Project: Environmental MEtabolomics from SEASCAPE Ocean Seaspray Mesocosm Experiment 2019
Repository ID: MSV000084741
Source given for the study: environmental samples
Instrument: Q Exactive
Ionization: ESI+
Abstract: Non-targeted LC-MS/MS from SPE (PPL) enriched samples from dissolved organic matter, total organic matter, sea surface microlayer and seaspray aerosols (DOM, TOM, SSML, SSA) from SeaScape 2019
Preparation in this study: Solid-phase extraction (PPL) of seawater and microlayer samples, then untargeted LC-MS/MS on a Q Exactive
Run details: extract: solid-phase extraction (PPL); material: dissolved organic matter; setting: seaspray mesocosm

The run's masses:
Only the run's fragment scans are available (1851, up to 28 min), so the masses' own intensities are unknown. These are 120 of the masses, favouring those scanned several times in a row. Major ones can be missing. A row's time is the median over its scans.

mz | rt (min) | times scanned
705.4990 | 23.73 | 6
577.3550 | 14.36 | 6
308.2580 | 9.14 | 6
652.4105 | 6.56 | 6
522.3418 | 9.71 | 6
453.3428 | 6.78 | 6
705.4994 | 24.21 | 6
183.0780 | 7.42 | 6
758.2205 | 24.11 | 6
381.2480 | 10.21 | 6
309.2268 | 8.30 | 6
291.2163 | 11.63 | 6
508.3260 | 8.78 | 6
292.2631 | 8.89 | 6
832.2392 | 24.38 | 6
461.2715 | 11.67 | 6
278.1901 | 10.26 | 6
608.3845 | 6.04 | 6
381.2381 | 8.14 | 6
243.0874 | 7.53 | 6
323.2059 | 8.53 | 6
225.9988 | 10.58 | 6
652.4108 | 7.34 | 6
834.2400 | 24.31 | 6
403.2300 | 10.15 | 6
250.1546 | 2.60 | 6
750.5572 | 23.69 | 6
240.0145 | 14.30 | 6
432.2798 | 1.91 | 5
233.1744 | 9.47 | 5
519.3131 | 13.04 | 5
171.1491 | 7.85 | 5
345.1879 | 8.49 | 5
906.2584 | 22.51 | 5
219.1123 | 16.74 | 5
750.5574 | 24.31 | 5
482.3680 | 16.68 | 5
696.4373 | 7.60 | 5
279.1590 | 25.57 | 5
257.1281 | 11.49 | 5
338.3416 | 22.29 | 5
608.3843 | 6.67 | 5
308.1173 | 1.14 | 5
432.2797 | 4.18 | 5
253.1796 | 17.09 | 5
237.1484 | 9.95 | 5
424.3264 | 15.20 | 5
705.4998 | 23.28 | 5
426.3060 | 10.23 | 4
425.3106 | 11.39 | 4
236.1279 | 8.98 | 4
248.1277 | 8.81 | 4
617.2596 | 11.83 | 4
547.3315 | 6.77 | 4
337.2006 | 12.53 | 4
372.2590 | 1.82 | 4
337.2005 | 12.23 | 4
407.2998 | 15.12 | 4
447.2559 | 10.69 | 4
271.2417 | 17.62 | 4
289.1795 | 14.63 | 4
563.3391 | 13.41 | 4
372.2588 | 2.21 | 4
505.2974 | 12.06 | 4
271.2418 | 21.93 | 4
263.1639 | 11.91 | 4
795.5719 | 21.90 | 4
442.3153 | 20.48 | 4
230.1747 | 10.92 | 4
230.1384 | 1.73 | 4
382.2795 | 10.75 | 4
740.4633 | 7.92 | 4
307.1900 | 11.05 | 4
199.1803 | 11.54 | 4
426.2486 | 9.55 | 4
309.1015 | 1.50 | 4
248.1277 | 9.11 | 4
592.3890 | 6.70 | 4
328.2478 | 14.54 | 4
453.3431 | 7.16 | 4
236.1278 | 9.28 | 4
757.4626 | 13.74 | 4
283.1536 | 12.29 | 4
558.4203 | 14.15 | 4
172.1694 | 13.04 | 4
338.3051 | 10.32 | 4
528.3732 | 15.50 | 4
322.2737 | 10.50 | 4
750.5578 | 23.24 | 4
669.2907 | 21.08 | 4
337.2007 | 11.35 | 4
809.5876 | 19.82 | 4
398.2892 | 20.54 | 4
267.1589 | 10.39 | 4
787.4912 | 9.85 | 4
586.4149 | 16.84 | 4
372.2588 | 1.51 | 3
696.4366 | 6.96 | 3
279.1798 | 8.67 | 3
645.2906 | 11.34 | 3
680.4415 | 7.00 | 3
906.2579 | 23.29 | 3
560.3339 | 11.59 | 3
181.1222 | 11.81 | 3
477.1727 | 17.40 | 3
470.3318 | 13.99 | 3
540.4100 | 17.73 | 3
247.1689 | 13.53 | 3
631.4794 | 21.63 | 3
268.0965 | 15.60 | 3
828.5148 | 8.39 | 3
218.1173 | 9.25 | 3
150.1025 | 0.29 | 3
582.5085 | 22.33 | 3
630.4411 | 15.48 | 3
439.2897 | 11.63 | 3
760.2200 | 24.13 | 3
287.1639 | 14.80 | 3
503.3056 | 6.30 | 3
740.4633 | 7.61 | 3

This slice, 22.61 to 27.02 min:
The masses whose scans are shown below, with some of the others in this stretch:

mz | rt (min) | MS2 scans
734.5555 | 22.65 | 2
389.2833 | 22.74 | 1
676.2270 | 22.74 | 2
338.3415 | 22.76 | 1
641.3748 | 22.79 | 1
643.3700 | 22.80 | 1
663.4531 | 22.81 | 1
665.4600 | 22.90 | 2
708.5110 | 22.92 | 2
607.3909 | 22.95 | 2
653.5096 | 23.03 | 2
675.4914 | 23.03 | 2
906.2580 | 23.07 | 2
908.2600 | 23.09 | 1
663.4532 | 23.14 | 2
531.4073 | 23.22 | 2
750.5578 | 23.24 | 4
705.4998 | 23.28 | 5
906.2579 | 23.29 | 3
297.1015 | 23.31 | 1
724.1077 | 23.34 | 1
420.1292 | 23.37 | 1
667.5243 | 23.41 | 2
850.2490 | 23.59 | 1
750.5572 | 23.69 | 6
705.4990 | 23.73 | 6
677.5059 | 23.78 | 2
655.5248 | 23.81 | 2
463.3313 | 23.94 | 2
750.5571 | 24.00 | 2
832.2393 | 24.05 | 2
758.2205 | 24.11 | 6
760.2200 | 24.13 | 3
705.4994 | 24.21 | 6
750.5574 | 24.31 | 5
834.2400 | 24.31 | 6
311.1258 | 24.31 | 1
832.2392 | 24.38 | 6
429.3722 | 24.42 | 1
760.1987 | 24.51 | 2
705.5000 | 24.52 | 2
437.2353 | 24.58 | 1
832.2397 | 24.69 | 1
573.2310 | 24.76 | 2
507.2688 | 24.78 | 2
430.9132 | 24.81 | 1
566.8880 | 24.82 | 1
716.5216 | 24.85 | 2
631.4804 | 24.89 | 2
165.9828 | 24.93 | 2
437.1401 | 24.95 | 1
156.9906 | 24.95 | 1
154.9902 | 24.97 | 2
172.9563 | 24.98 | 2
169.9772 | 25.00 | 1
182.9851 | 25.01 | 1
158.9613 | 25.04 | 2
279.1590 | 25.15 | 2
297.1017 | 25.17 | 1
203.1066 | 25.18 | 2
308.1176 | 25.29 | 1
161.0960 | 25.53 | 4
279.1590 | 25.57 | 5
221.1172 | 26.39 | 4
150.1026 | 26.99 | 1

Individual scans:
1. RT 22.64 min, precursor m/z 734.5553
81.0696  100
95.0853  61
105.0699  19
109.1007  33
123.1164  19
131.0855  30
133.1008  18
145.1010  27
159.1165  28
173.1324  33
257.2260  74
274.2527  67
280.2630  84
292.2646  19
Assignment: Likely the lipid HexCer 37:4;O3 (C43H77NO9, [M+H-H2O]+). Estimated probability 0.82.
Fragment ions:
  280.2630 = C18H34NO+
  274.2527 = C19H32N+
  257.2260 = C19H29+
  173.1324 = C13H17+
  159.1165 = C12H15+
  145.1010 = C11H13+
  133.1008 = C10H13+
  131.0855 = C10H11+
  123.1164 = C9H15+
  109.1007 = C8H13+
  105.0699 = C8H9+
  95.0853 = C7H11+
  81.0696 = C6H9+

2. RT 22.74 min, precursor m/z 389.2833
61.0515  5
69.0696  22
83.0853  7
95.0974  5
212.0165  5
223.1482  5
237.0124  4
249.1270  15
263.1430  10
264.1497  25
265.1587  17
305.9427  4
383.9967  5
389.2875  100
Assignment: Tentative formulas, best first: C28H37O+ 0.87. Assuming C28H37O+: peaks explained: 265.1587 C19H21O+, 263.1430 C19H19O+, 249.1270 C18H17O+, 223.1482 C17H19+, 83.0853 C6H11+, 69.0696 C5H9+.

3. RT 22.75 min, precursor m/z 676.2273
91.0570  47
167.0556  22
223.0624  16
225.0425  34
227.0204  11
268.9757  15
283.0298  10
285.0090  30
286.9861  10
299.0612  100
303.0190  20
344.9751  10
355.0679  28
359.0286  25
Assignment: Likely siloxane background ion. Estimated probability 0.95.

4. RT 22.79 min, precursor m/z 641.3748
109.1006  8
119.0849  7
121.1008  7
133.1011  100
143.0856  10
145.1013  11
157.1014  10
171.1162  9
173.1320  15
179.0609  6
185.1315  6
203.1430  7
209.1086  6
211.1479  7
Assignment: Tentative formulas, best first: C41H54O4P+ 0.12. Fragments with one fitting formula: 173.1320 C13H17+, 171.1162 C13H15+, 157.1014 C12H13+, 145.1013 C11H13+, 143.0856 C11H11+, 133.1011 C10H13+, 121.1008 C9H13+, 119.0849 C9H11+, 109.1006 C8H13+.

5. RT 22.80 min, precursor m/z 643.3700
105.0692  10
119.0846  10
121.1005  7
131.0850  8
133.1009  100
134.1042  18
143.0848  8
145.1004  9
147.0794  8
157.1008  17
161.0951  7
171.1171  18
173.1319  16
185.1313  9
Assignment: Fragments with one fitting formula: 173.1319 C13H17+, 171.1171 C13H15+, 157.1008 C12H13+, 145.1004 C11H13+, 143.0848 C11H11+, 133.1009 C10H13+, 131.0850 C10H11+, 121.1005 C9H13+, 105.0692 C8H9+.

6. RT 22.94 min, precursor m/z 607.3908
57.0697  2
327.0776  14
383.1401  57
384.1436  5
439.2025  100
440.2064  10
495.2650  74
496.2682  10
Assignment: C38H56O4P+; most likely C38H55O4P as [M+H]+. No structure assigned. Estimated probability 0.96. Class: Organic phosphoric acids and derivatives.
Fragment ions:
  495.2650 = C30H40O4P+
  439.2025 = C26H32O4P+
  383.1401 = C22H24O4P+
  327.0776 = C18H16O4P+
Structure candidates for C38H55O4P [M+H]+, most likely first:
  CC(C)(C)c1ccc(OP(=O)(Oc2ccc(C(C)(C)C)cc2C(C)(C)C)Oc2ccc(C(C)(C)C)cc2C(C)(C)C)cc1 (in silico): 16%
  (2-tert-butylphenyl) bis(2,4-ditert-butylphenyl) phosphate, CC(C)(C)c1ccc(OP(=O)(Oc2ccccc2C(C)(C)C)Oc2ccc(C(C)(C)C)cc2C(C)(C)C)c(C(C)(C)C)c1: 5%
  other: 79%

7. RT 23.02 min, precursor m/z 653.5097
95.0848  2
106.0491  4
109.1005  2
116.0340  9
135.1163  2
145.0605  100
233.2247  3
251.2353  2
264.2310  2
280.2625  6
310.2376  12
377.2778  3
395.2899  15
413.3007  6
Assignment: C37H69N2O7+; most likely C37H68N2O7 as [M+H]+. No structure assigned. Estimated probability 1.00. Class: Carboxylic acids and derivatives.
Fragment ions:
  413.3007 = C22H41N2O5+
  395.2899 = C22H39N2O4+
  310.2376 = C18H32NO3+
  280.2625 = C18H34NO+
  145.0605 = C5H9N2O3+
  116.0340 = C4H6NO3+
  106.0491 = C3H8NO3+
Structure candidates for C37H68N2O7 [M+H]+, most likely first:
  CC(C)CCCCCCCC=CCCC(=O)OC(CCCCCCCCCCCC(C)C)CC(=O)NCC(=O)NC(CO)C(=O)O: 46%
  CCCCCC=CCCCCCCCC(=O)OC(CCCCCCCC)CCCCCCCC(=O)NCC(=O)NC(CO)C(=O)O: 9%
  other: 45%

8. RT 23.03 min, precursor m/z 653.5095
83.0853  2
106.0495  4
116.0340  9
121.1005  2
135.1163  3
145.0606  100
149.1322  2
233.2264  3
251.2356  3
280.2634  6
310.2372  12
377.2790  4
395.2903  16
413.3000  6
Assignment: C37H69N2O7+; most likely C37H68N2O7 as [M+H]+. No structure assigned. Estimated probability 1.00.
Fragment ions:
  413.3000 = C22H41N2O5+
  395.2903 = C22H39N2O4+
  310.2372 = C18H32NO3+
  280.2634 = C18H34NO+
  145.0606 = C5H9N2O3+
  116.0340 = C4H6NO3+
Structure candidates for C37H68N2O7 [M+H]+, most likely first:
  CC(C)CCCCCCCC=CCCC(=O)OC(CCCCCCCCCCCC(C)C)CC(=O)NCC(=O)NC(CO)C(=O)O: 46%
  CCCCCC=CCCCCCCCC(=O)OC(CCCCCCCC)CCCCCCCC(=O)NCC(=O)NC(CO)C(=O)O: 9%
  other: 45%

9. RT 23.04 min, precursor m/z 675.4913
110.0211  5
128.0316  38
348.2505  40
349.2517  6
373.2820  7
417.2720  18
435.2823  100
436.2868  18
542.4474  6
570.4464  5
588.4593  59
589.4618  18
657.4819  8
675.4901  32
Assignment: Elutes with scan 7, and the two masses fit one molecule, C37H68N2O7, as [M+H]+ there and [M+Na]+ here. [M+Na]+ of C37H68N2O7; a weak lead is CC(C)CCCCCCCC=CCCC(=O)OC(CCCCCCCCCCCC(C)C)CC(=O)NCC(=O)NC(CO)C(=O)O or something close to it. Estimated probability 0.52. Class: Carboxylic acids and derivatives.
Fragment ions:
  675.4901 = C37H68N2NaO7+ (precursor)
  657.4819 = C37H66N2NaO6+ loss of H2O
  435.2823 = C22H40N2NaO5+
  417.2720 = C22H38N2NaO4+
  373.2820 = C21H38N2NaO2+
  348.2505 = C19H35NNaO3+
  128.0316 = C3H7NNaO3+
  110.0211 = C3H5NNaO2+
Structure candidates for C37H68N2O7 [M+Na]+, most likely first:
  CC(C)CCCCCCCC=CCCC(=O)OC(CCCCCCCCCCCC(C)C)CC(=O)NCC(=O)NC(CO)C(=O)O: 41%
  CCCCCC=CCCCCCCCC(=O)OC(CCCCCCCC)CCCCCCCC(=O)NCC(=O)NC(CO)C(=O)O: 10%
  CCCCCC=CCCCCCCCC(=O)OC(CCCCCCC)CCCCCCCCC(=O)NCC(=O)NC(CO)C(=O)O (in silico): 4%
  other: 45%

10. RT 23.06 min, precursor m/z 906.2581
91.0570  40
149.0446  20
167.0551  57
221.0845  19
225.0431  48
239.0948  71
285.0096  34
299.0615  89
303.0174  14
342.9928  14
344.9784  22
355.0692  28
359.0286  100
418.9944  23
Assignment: Likely siloxane background ion. Estimated probability 0.95.

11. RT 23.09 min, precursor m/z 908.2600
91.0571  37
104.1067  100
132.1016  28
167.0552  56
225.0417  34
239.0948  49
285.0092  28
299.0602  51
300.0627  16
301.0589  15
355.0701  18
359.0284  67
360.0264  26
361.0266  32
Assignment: Likely siloxane background ion. Estimated probability 0.95.

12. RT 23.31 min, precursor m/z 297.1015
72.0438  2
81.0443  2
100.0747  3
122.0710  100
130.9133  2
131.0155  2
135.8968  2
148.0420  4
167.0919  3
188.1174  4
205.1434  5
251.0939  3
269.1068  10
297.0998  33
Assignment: Best ion formula, uncertain: C12H17N4O3S+. Estimated probability 0.78.
Fragment ions:
  297.0998 = C12H17N4O3S+ (precursor)
  269.1068 = C11H17N4O2S+ loss of CO
  148.0420 = C5H10NO2S+
  122.0710 = C6H8N3+

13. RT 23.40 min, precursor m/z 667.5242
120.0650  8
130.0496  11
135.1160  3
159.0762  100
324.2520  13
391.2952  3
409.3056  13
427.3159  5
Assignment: C38H71N2O7+; most likely C38H70N2O7 as [M+H]+. No structure assigned. Estimated probability 0.99. Class: Carboxylic acids and derivatives.
Fragment ions:
  427.3159 = C23H43N2O5+
  409.3056 = C23H41N2O4+
  324.2520 = C19H34NO3+
  159.0762 = C6H11N2O3+
  130.0496 = C5H8NO3+
  120.0650 = C4H10NO3+
Structure candidates for C38H70N2O7 [M+H]+, most likely first:
  COC(=O)C(CO)NC(=O)CNC(=O)CC(CCCCCCCCCCCC(C)C)OC(=O)CCC=CCCCCCCCC(C)C: 30%
  CC(C)CCCCCCCC=CCCC(=O)OC(CCCCCCCCCCCC(C)C)CC(=O)NCC(=O)NC(C(=O)O)C(C)O (in silico): 4%
  other: 66%

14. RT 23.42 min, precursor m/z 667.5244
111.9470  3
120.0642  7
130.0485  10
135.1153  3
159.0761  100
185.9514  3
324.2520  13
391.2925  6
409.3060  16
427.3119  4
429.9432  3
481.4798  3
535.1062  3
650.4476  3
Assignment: C38H71N2O7+; most likely C38H70N2O7 as [M+H]+. No structure assigned. This ion alone may not settle the call. Estimated probability 0.79.
Fragment ions:
  409.3060 = C23H41N2O4+
  324.2520 = C19H34NO3+
  159.0761 = C6H11N2O3+

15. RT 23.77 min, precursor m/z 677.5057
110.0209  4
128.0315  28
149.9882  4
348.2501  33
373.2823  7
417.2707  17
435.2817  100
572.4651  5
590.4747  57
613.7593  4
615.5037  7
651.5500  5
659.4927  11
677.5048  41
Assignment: C37H70N2NaO7+; most likely C37H70N2O7 as [M+Na]+. No structure assigned. Estimated probability 0.96. Class: Carboxylic acids and derivatives.
Fragment ions:
  677.5048 = C37H70N2NaO7+ (precursor)
  435.2817 = C22H40N2NaO5+
  417.2707 = C22H38N2NaO4+
  373.2823 = C21H38N2NaO2+
  348.2501 = C19H35NNaO3+
  128.0315 = C3H7NNaO3+
Structure candidates for C37H70N2O7 [M+Na]+, most likely first:
  CC(C)CCCCCCCCCCCC(=O)OC(CCCCCCCCCCCC(C)C)CC(=O)NCC(=O)NC(CO)C(=O)O: 44%
  NAGlySer 15:0/17:0, CCCCCCCCCCCCCCC(=O)OC(CCCCCCCC)CCCCCCCC(=O)NCC(=O)NC(CO)C(=O)O: 16%
  CCCC(C)CCCCCCCCCC(CC(=O)NCC(=O)NC(CO)C(=O)O)OC(=O)CCCCCCCCCCCC(C)C: 5%
  other: 35%

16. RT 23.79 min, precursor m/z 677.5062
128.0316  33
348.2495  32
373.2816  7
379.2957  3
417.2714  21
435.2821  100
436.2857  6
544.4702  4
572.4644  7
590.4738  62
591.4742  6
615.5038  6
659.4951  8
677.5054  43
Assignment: C37H70N2NaO7+; most likely C37H70N2O7 as [M+Na]+. No structure assigned. Estimated probability 0.96.
Fragment ions:
  677.5054 = C37H70N2NaO7+ (precursor)
  659.4951 = C37H68N2NaO6+ loss of H2O
  615.5038 = C36H68N2NaO4+ loss of CH2O3
  590.4738 = C34H65NNaO5+ loss of C3H5NO2
  435.2821 = C22H40N2NaO5+
  417.2714 = C22H38N2NaO4+
  373.2816 = C21H38N2NaO2+
  348.2495 = C19H35NNaO3+
  128.0316 = C3H7NNaO3+
Structure candidates for C37H70N2O7 [M+Na]+, most likely first:
  CC(C)CCCCCCCCCCCC(=O)OC(CCCCCCCCCCCC(C)C)CC(=O)NCC(=O)NC(CO)C(=O)O: 48%
  NAGlySer 15:0/17:0, CCCCCCCCCCCCCCC(=O)OC(CCCCCCCC)CCCCCCCC(=O)NCC(=O)NC(CO)C(=O)O: 7%
  CCCC(C)CCCCCCCCCC(CC(=O)NCC(=O)NC(CO)C(=O)O)OC(=O)CCCCCCCCCCCC(C)C: 5%
  other: 40%

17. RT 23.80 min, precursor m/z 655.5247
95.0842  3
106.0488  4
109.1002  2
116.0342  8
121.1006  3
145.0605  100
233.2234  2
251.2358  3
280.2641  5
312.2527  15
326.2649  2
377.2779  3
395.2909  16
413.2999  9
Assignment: Elutes with scan 15, and together they fit one molecule, C37H70N2O7, as [M+Na]+ there and [M+H]+ here. That would make the ion C37H71N2O7+.
Fragment ions:
  413.2999 = C22H41N2O5+
  395.2909 = C22H39N2O4+
  312.2527 = C18H34NO3+
  280.2641 = C18H34NO+
  145.0605 = C5H9N2O3+
  116.0342 = C4H6NO3+
Structure candidates for C37H70N2O7 [M+H]+, most likely first:
  CC(C)CCCCCCCCCCCC(=O)OC(CCCCCCCCCCCC(C)C)CC(=O)NCC(=O)NC(CO)C(=O)O: 49%
  NAGlySer 15:0/17:0, CCCCCCCCCCCCCCC(=O)OC(CCCCCCCC)CCCCCCCC(=O)NCC(=O)NC(CO)C(=O)O: 8%
  other: 43%

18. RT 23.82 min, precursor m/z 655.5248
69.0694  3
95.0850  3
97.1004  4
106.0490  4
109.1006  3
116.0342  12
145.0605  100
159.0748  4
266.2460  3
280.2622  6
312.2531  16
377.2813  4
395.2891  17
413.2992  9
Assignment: Comes out with scan 15, and the two masses fit one molecule, C37H70N2O7, as [M+Na]+ there and [M+H]+ here. That would make the ion C37H71N2O7+.
Fragment ions:
  413.2992 = C22H41N2O5+
  395.2891 = C22H39N2O4+
  312.2531 = C18H34NO3+
  280.2622 = C18H34NO+
  145.0605 = C5H9N2O3+
  116.0342 = C4H6NO3+
  106.0490 = C3H8NO3+
Structure candidates for C37H70N2O7 [M+H]+, most likely first:
  CC(C)CCCCCCCCCCCC(=O)OC(CCCCCCCCCCCC(C)C)CC(=O)NCC(=O)NC(CO)C(=O)O: 49%
  NAGlySer 15:0/17:0, CCCCCCCCCCCCCCC(=O)OC(CCCCCCCC)CCCCCCCC(=O)NCC(=O)NC(CO)C(=O)O: 8%
  other: 43%

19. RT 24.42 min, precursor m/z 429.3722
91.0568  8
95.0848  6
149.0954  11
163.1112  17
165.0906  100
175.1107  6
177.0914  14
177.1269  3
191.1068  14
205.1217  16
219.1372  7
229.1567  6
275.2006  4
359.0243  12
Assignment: The ion is C29H49O2+. Estimated probability 0.99.
Fragment ions:
  219.1372 = C14H19O2+
  205.1217 = C13H17O2+
  191.1068 = C12H15O2+
  177.0914 = C11H13O2+
  175.1107 = C12H15O+
  165.0906 = C10H13O2+
  163.1112 = C11H15O+
  149.0954 = C10H13O+
  95.0848 = C7H11+
Structure candidates, most likely first:
  Cc1c(C)c2c(c(C)c1O)C=CC(C)(CCCC(C)CCCC(C)CCCC(C)C)O2 as [M+H]+: 12%
  Tocopherylquinone, CC1=C(C)C(=O)C(CCC(C)(O)CCCC(C)CCCC(C)CCCC(C)C)=C(C)C1=O as [M+H-H2O]+: 9%
  Cc1c(C)c2c(c(C)c1O)CCC(C)(CCCC(C)CCCC(C)CCCC(C)(C)O)O2 as [M+H-H2O]+: 4%
  13-hydroxy-alpha-tocopherol, Cc1c(C)c2c(c(C)c1O)CCC(C)(CCCC(C)CCCC(C)CCCC(C)CO)O2 as [M+H-H2O]+: 3%
  other: 72%

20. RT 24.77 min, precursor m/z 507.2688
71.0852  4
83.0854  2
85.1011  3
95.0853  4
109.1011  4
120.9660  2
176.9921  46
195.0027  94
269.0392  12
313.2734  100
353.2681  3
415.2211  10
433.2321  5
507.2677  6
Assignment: Lipid LPG 16:0 (C22H45O9P, [M+Na]+); chains and positions are not fixed. Estimated probability 0.93.
Fragment ions:
  507.2677 = C22H45NaO9P+ (precursor)
  433.2321 = C19H39NaO7P+ loss of C3H6O2
  415.2211 = C19H37NaO6P+ loss of C3H8O3
  313.2734 = C19H37O3+
  269.0392 = C6H15NaO8P+
  195.0027 = C3H9NaO6P+
  176.9921 = C3H7NaO5P+

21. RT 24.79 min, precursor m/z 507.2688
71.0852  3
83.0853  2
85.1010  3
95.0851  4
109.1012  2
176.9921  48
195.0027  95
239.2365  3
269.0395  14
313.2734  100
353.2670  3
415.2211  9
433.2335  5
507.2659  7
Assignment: Lipid LPG 16:0 (C22H45O9P, [M+Na]+); chains and positions are not fixed. Estimated probability 0.93.
Fragment ions:
  507.2659 = C22H45NaO9P+ (precursor)
  415.2211 = C19H37NaO6P+ loss of C3H8O3
  313.2734 = C19H37O3+
  269.0395 = C6H15NaO8P+
  195.0027 = C3H9NaO6P+
  176.9921 = C3H7NaO5P+

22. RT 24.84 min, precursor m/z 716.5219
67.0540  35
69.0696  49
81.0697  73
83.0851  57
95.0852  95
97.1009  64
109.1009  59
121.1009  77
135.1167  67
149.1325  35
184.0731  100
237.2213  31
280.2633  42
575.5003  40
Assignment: The ion is C39H75NO8P+. Estimated probability 1.00. Class: Glycerophospholipids.
Fragment ions:
  575.5003 = C37H67O4+
  280.2633 = C18H34NO+
  237.2213 = C16H29O+
  184.0731 = C5H15NO4P+
  149.1325 = C11H17+
  135.1167 = C10H15+
  121.1009 = C9H13+
  109.1009 = C8H13+
  97.1009 = C7H13+
  95.0852 = C7H11+
  83.0851 = C6H11+
  81.0697 = C6H9+
  69.0696 = C5H9+
  67.0540 = C5H7+

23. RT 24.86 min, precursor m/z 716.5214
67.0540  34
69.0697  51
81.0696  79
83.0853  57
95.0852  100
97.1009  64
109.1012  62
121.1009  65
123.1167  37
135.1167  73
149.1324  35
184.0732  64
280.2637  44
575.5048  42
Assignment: The ion is C39H75NO8P+. Estimated probability 1.00. Class: Glycerophospholipids.
Fragment ions:
  280.2637 = C18H34NO+
  184.0732 = C5H15NO4P+
  149.1324 = C11H17+
  135.1167 = C10H15+
  123.1167 = C9H15+
  121.1009 = C9H13+
  109.1012 = C8H13+
  97.1009 = C7H13+
  95.0852 = C7H11+
  83.0853 = C6H11+
  81.0696 = C6H9+
  69.0697 = C5H9+
  67.0540 = C5H7+

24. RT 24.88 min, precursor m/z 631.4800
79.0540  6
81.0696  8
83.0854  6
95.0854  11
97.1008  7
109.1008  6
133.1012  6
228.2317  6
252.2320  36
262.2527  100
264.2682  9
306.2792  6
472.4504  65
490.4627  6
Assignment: Lipid PE-Cer 32:2;O2 (C34H67N2O6P, [M+H]+); chains and positions are not fixed. Estimated probability 0.97.
Fragment ions:
  490.4627 = C32H60NO2+
  472.4504 = C32H58NO+
  306.2792 = C20H36NO+
  264.2682 = C18H34N+
  262.2527 = C18H32N+
  252.2320 = C16H30NO+
  228.2317 = C14H30NO+
  133.1012 = C10H13+
  109.1008 = C8H13+
  97.1008 = C7H13+
  95.0854 = C7H11+
  83.0854 = C6H11+
  81.0696 = C6H9+
  79.0540 = C6H7+

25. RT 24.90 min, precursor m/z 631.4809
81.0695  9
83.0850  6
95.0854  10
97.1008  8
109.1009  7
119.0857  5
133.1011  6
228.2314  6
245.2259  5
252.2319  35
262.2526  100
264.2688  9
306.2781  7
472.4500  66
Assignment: Lipid PE-Cer 32:2;O2 (C34H67N2O6P, [M+H]+); chains and positions are not fixed. Estimated probability 0.96.
Fragment ions:
  472.4500 = C32H58NO+
  306.2781 = C20H36NO+
  264.2688 = C18H34N+
  262.2526 = C18H32N+
  252.2319 = C16H30NO+
  245.2259 = C18H29+
  228.2314 = C14H30NO+
  133.1011 = C10H13+
  119.0857 = C9H11+
  109.1009 = C8H13+
  97.1008 = C7H13+
  95.0854 = C7H11+
  83.0850 = C6H11+
  81.0695 = C6H9+

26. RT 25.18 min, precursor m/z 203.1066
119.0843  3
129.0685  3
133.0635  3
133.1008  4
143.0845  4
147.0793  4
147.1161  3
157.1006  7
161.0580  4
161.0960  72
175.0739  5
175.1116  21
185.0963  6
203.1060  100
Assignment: The ion is C13H15O2+. Estimated probability 1.00.
Fragment ions:
  203.1060 = C13H15O2+ (precursor)
  185.0963 = C13H13O+ loss of H2O
  175.1116 = C12H15O+ loss of CO
  161.0960 = C11H13O+ loss of C2H2O
  157.1006 = C12H13+ loss of CH2O2
  147.1161 = C11H15+ loss of C2O2
  147.0793 = C10H11O+ loss of C3H4O
  143.0845 = C11H11+ loss of C2H4O2
  133.1008 = C10H13+ loss of C3H2O2

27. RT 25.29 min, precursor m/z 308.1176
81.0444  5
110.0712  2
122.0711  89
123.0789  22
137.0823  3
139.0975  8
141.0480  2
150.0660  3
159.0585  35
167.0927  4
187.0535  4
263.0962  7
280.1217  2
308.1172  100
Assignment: The ion is C13H18N5O2S+. Estimated probability 0.91.
Fragment ions:
  308.1172 = C13H18N5O2S+ (precursor)
  263.0962 = C12H15N4OS+ loss of CH3NO
  187.0535 = C7H11N2O2S+
  167.0927 = C7H11N4O+
  159.0585 = C6H11N2OS+
  139.0975 = C6H11N4+
  123.0789 = C6H9N3+•
  122.0711 = C6H8N3+
  81.0444 = C4H5N2+

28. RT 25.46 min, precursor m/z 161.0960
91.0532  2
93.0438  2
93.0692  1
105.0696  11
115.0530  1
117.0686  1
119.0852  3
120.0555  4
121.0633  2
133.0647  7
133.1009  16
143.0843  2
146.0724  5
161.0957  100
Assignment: The ion is C11H13O+. Possibly formed in the source. Estimated probability 1.00.
Fragment ions:
  161.0957 = C11H13O+ (precursor)
  146.0724 = C10H10O+•
  133.1009 = C10H13+ loss of CO
  133.0647 = C9H9O+ loss of C2H4
  119.0852 = C9H11+ loss of C2H2O
  105.0696 = C8H9+ loss of C3H4O
  93.0692 = C7H9+ loss of C4H4O
  91.0532 = C7H7+ loss of C4H6O

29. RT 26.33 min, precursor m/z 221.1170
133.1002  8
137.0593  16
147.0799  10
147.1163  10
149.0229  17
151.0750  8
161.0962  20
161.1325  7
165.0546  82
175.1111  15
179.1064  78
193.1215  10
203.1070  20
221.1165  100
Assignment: The ion is C13H17O3+. Estimated probability 1.00.
Fragment ions:
  221.1165 = C13H17O3+ (precursor)
  203.1070 = C13H15O2+ loss of H2O
  193.1215 = C12H17O2+ loss of CO
  179.1064 = C11H15O2+ loss of C2H2O
  175.1111 = C12H15O+ loss of CH2O2
  165.0546 = C9H9O3+ loss of C4H8
  161.0962 = C11H13O+ loss of C2H4O2
  151.0750 = C9H11O2+ loss of C4H6O
  149.0229 = C8H5O3+ loss of C5H12
  147.1163 = C11H15+ loss of C2H2O3
  147.0799 = C10H11O+ loss of C3H6O2
  137.0593 = C8H9O2+ loss of C5H8O
  133.1002 = C10H13+ loss of C3H4O3

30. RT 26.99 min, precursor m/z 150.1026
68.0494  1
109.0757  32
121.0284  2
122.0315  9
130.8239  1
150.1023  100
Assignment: The ion is C8H12N3+. Estimated probability 0.99.
Fragment ions:
  150.1023 = C8H12N3+ (precursor)
  109.0757 = C6H9N2+ loss of C2H3N

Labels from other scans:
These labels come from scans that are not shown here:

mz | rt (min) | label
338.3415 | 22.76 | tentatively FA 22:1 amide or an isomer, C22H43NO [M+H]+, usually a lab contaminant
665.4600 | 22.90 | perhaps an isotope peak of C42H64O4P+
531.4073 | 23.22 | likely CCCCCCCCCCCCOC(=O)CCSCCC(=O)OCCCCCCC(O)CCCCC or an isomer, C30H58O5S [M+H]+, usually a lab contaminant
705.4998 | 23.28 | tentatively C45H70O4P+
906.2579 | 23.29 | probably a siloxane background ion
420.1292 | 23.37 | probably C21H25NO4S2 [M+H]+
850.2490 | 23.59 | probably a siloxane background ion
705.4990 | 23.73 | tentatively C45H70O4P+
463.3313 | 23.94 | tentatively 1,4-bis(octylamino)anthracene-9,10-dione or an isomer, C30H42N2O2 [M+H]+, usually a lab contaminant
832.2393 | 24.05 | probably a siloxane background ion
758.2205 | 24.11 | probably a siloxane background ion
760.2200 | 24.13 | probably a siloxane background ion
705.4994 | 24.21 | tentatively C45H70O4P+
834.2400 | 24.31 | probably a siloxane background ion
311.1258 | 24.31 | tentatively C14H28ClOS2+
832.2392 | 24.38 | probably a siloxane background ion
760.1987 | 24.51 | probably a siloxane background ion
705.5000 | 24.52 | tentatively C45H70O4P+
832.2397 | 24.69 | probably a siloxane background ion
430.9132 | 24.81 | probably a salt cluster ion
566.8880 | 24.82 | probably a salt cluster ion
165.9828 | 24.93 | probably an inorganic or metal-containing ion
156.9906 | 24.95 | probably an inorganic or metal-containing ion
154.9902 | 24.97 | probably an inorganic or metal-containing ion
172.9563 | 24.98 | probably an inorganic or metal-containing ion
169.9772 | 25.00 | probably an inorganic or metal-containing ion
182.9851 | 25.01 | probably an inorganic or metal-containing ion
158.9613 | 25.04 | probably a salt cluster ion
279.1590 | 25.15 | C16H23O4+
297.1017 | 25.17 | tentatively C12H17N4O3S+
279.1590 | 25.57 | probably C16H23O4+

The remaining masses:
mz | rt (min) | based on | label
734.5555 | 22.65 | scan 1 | likely HexCer 37:4;O3, C43H77NO9 [M+H-H2O]+
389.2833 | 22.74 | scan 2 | not assigned
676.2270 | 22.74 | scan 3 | probably a siloxane background ion
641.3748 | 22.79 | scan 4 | not assigned
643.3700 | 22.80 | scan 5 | not assigned
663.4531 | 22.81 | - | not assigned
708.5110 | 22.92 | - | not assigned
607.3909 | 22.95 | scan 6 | probably C38H55O4P [M+H]+
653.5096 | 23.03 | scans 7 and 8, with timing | probably [M+H]+ of the molecule that gives 675.4914 (C37H68N2O7)
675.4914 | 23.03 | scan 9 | tentatively CC(C)CCCCCCCC=CCCC(=O)OC(CCCCCCCCCCCC(C)C)CC(=O)NCC(=O)NC(CO)C(=O)O or an isomer, C37H68N2O7 [M+Na]+
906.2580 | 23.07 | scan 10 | probably a siloxane background ion
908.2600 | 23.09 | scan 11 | probably a siloxane background ion
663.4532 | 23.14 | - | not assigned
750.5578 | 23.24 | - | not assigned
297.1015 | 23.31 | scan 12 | tentatively C12H17N4O3S+
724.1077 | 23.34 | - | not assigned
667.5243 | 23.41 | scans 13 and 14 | probably C38H70N2O7 [M+H]+
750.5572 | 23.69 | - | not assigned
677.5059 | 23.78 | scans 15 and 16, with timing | probably [M+Na]+ of the molecule that gives 655.5248 (C37H70N2O7)
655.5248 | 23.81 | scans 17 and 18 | probably C37H70N2O7 [M+H]+
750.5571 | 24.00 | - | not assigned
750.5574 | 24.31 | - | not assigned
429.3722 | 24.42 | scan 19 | C29H49O2+
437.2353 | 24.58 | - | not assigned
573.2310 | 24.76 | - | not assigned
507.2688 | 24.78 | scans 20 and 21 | LPG 16:0, C22H45O9P [M+Na]+
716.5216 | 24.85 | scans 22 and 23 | C39H75NO8P+
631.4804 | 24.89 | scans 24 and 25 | PE-Cer 32:2;O2, C34H67N2O6P [M+H]+
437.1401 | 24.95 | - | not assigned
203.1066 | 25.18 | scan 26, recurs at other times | C13H15O2+ (perhaps background, or a peak's tail)
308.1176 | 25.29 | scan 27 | C13H18N5O2S+
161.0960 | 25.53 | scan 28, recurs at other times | C11H13O+ (perhaps background, or a peak's tail)
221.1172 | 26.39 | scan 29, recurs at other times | C13H17O3+ (perhaps background, or a peak's tail)
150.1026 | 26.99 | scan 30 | C8H12N3+

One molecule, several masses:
- At 23.03 min, 2 masses probably come from one molecule, tentatively CC(C)CCCCCCCC=CCCC(=O)OC(CCCCCCCCCCCC(C)C)CC(=O)NCC(=O)NC(CO)C(=O)O or an isomer (C37H68N2O7): 675.4914 [M+Na]+ and 653.5096 [M+H]+.
- At 23.81 min, 2 masses probably come from one molecule, C37H70N2O7: 655.5248 [M+H]+ and 677.5059 [M+Na]+.